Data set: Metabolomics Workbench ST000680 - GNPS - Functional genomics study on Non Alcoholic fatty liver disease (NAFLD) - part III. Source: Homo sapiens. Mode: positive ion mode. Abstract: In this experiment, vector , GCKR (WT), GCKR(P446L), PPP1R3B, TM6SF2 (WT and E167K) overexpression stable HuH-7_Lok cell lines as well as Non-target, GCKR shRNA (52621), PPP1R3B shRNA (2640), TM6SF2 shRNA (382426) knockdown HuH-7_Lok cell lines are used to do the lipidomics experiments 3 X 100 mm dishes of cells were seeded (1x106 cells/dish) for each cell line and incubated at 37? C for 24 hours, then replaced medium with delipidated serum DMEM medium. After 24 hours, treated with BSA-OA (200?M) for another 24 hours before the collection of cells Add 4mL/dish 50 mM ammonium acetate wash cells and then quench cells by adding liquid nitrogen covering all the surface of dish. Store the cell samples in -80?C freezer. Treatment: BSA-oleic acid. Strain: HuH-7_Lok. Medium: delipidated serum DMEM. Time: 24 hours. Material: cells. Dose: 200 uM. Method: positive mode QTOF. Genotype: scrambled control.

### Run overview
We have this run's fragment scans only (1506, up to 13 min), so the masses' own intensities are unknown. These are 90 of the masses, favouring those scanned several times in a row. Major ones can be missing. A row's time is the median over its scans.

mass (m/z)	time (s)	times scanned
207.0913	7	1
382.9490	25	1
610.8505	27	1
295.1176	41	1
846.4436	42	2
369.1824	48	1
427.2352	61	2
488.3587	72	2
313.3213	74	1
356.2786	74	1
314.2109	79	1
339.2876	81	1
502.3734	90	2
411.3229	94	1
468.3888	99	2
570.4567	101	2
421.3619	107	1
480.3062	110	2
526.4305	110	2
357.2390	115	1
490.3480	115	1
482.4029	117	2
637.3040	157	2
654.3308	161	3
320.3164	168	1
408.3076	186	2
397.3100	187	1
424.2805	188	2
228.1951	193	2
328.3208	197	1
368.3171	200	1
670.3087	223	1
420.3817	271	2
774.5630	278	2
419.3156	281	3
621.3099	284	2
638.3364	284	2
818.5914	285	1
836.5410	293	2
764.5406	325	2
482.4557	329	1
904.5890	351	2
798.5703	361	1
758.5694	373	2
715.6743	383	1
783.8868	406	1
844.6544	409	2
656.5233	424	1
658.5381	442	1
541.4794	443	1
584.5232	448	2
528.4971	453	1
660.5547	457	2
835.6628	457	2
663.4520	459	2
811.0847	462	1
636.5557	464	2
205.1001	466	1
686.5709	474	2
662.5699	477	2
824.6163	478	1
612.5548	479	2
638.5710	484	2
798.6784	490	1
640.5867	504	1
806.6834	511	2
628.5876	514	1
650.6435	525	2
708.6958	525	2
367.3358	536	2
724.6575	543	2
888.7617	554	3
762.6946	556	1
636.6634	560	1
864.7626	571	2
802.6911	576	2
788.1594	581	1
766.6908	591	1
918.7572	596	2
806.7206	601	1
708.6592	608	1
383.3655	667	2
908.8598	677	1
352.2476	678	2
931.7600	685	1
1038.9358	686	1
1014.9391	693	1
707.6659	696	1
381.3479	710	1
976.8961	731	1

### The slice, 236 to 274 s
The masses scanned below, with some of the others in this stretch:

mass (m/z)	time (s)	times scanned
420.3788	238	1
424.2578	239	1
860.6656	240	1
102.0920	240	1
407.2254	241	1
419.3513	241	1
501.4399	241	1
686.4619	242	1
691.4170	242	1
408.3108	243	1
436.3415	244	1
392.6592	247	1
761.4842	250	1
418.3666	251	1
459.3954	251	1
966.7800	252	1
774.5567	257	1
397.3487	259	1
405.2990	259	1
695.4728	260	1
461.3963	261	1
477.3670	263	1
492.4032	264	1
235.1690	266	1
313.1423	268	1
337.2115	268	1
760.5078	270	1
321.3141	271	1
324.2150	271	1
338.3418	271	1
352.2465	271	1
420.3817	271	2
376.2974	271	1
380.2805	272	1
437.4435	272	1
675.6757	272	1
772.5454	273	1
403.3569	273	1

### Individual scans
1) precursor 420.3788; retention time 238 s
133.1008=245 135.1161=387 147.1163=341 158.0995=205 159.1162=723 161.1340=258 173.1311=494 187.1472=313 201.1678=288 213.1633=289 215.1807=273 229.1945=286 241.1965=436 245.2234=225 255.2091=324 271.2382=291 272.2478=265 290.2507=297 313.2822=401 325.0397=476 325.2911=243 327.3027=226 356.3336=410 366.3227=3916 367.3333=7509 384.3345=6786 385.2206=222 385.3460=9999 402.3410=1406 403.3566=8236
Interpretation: Tentatively CC(C)CCCC(C)C1CCC2C3CC4OC45CC(O)CCC5(C)C3CCC12C or a related isomer (C27H46O2, [M+NH4]+). Class: Steroids and steroid derivatives.
Annotated peaks: 159.1162 C12H15+; 173.1311 C13H17+; 367.3333 C27H43+ (loss of 2 H2O + NH3); 385.3460 C27H45O+ (loss of H2O + NH3); 403.3566 C27H47O2+ (loss of NH3)

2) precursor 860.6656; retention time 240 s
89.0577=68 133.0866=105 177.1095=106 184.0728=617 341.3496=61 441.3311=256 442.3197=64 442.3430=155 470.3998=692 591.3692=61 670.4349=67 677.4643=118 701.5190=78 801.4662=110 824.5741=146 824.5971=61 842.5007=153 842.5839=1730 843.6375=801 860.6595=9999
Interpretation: Losses from the precursor: NH3 to 843.6375. Fragments with one fitting formula: 133.0866 C6H13O3+. Formula: undetermined. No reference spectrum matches.

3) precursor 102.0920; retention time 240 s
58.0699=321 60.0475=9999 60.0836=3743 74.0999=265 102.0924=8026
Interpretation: Ion formula probably C5H12NO+.

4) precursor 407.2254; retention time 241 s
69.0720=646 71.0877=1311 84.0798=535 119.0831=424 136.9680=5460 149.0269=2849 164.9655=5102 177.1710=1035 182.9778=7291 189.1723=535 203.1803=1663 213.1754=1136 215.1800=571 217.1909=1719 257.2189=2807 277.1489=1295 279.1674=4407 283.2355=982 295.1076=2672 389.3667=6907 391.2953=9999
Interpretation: Ion formula probably C20H39O4S2+. This scan alone may not settle the call.

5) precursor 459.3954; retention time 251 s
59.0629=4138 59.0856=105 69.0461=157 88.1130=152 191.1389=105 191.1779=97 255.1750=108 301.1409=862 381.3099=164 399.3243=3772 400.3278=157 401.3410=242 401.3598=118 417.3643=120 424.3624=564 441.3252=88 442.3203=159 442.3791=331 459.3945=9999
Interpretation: Ion formula probably C29H51N2O2+. This ion alone may not settle the call.

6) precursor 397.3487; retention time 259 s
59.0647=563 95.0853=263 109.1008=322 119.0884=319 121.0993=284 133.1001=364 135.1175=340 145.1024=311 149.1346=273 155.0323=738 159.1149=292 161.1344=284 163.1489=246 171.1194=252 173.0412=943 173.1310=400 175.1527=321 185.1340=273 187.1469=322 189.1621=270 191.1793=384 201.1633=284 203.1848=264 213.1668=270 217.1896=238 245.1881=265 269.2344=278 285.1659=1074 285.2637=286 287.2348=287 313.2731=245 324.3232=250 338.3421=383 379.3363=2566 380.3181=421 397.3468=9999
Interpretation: Fragments with one fitting formula: 163.1489 C12H19+, 135.1175 C10H15+, 109.1008 C8H13+, 95.0853 C7H11+. Formula: undetermined. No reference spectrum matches.

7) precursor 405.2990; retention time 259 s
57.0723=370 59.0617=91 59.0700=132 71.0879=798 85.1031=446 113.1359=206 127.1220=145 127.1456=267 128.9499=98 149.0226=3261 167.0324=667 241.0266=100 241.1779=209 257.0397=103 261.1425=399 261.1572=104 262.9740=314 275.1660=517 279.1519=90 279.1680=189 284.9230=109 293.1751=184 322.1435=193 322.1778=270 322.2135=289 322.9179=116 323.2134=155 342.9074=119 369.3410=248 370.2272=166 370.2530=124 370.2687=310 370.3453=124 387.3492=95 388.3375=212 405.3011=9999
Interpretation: Ion formula probably C25H41O4+. This scan alone may not settle the call.
Annotated peaks: 149.0226 C8H5O3+; 241.1779 C14H25O3+; 293.1751 C17H25O4+; 405.3011 C25H41O4+ (precursor)

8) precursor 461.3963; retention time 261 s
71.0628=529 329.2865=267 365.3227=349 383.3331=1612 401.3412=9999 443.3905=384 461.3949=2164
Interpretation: Formula candidates: C30H53O3+, score 0.51. The first would be C30H52O3 as [M+H]+. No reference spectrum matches.

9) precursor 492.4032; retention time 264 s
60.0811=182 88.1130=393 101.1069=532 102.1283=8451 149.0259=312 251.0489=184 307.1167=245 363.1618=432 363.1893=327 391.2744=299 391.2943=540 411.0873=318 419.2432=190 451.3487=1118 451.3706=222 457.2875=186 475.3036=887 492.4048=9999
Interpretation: Ion formula probably C30H54NO4+. This scan alone may not settle the call.

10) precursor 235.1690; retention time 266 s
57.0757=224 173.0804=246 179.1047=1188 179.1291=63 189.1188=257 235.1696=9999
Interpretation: Ion formula probably C15H23O2+. This scan alone may not settle the call.

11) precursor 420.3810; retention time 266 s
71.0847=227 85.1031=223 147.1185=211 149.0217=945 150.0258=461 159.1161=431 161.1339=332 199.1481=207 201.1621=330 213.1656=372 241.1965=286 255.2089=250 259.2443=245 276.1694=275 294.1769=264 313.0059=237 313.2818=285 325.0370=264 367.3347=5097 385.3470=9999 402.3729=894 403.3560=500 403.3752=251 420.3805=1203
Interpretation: Tentatively CC(C)CCCC(C)C1CCC2C3CC4OC45CC(O)CCC5(C)C3CCC12C or a related isomer (C27H46O2, [M+NH4]+).
Annotated peaks: 159.1161 C12H15+; 367.3347 C27H43+ (loss of 2 H2O + NH3); 385.3470 C27H45O+ (loss of H2O + NH3); 402.3729 C27H48NO+ (loss of H2O); 403.3560 C27H47O2+ (loss of NH3); 420.3805 C27H50NO2+ (precursor)

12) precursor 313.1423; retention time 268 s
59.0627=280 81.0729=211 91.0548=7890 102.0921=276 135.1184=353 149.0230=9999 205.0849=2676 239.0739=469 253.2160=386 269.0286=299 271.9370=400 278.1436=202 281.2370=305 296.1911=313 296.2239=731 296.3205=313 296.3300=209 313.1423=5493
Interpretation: Tentatively Benzyl butyl phthalate, CCCCOC(=O)c1ccccc1C(=O)OCc1ccccc1 or a related isomer (C19H20O4, [M+H]+). This spectrum alone may not be enough to confirm it.
Annotated peaks: 91.0548 C7H7+; 149.0230 C8H5O3+; 205.0849 C12H13O3+; 313.1423 C19H21O4+ (precursor)

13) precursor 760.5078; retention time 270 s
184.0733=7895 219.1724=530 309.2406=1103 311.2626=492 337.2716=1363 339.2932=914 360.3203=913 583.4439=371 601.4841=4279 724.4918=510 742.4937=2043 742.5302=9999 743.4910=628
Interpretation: Ion formula probably C40H75NO10P+. Class: Glycerophospholipids.
Annotated peaks: 184.0733 C5H15NO4P+; 309.2406 C19H33O3+; 337.2716 C21H37O3+; 601.4841 C38H65O5+; 724.4918 C40H71NO8P+ (loss of 2 H2O)

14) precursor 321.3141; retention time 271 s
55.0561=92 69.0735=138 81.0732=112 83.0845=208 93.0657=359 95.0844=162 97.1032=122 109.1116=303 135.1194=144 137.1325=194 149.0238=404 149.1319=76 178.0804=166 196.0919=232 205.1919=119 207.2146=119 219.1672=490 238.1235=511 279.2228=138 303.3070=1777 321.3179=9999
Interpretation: Fragments with one fitting formula: 137.1325 C10H17+, 83.0845 C6H11+. Formula: undetermined. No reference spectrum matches.

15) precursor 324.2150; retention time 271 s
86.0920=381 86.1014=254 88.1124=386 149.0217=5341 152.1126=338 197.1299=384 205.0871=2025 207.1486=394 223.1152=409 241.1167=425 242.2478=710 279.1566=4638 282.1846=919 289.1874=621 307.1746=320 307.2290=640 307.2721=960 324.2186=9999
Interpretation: The ion is C18H30NO4+. This scan alone may not settle the call.

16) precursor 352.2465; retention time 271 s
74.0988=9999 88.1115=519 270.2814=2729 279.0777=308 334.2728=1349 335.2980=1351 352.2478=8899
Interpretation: The ion is C20H34NO4+. This scan alone may not settle the call.

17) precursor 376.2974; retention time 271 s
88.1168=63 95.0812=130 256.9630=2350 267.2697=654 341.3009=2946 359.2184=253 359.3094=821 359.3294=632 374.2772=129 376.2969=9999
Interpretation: The ion is C22H43KNO+. This ion alone may not settle the call.

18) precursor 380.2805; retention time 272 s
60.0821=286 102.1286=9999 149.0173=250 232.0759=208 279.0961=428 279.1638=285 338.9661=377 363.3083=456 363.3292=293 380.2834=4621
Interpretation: Fragments with one fitting formula: 102.1286 C6H16N+. Formula candidates: C22H38NO4+, score 0.16; C19H42NO4S+, score 0.13. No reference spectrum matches.

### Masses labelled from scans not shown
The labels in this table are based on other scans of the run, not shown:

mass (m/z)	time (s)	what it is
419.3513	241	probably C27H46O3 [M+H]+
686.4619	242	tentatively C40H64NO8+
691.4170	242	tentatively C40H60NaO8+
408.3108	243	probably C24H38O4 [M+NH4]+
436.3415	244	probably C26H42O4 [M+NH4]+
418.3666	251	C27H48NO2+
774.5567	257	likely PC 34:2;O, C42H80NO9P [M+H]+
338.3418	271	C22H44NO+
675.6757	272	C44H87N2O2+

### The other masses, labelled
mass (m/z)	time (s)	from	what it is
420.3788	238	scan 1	tentatively CC(C)CCCC(C)C1CCC2C3CC4OC45CC(O)CCC5(C)C3CCC12C or an isomer, C27H46O2 [M+NH4]+
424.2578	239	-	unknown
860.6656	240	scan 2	unknown
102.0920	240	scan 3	tentatively C5H12NO+
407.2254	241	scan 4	tentatively C20H39O4S2+
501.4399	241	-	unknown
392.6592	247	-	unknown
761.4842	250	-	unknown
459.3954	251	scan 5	tentatively C29H51N2O2+
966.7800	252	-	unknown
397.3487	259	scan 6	unknown
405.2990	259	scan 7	tentatively C25H41O4+
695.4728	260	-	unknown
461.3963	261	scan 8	unknown
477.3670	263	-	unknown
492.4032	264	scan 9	tentatively C30H54NO4+
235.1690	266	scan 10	tentatively C15H23O2+
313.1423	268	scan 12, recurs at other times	tentatively Benzyl butyl phthalate or an isomer, C19H20O4 [M+H]+, usually a lab contaminant (perhaps background, or a peak's tail)
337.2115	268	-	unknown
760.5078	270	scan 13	tentatively C40H75NO10P+
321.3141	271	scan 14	unknown
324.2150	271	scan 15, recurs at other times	probably C18H30NO4+ (perhaps background, or a peak's tail)
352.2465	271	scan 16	probably C20H34NO4+
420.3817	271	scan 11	tentatively CC(C)CCCC(C)C1CCC2C3CC4OC45CC(O)CCC5(C)C3CCC12C or an isomer, C27H46O2 [M+NH4]+
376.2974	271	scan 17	probably C22H43KNO+
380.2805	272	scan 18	unknown
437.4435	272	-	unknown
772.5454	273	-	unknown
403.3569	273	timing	probably [M+H]+ of the molecule that gives 420.3817 (C27H46O2)

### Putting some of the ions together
- At 271 s, 2 masses probably come from one molecule, tentatively CC(C)CCCC(C)C1CCC2C3CC4OC45CC(O)CCC5(C)C3CCC12C or an isomer (C27H46O2): 420.3817 [M+NH4]+ and 403.3569 [M+H]+.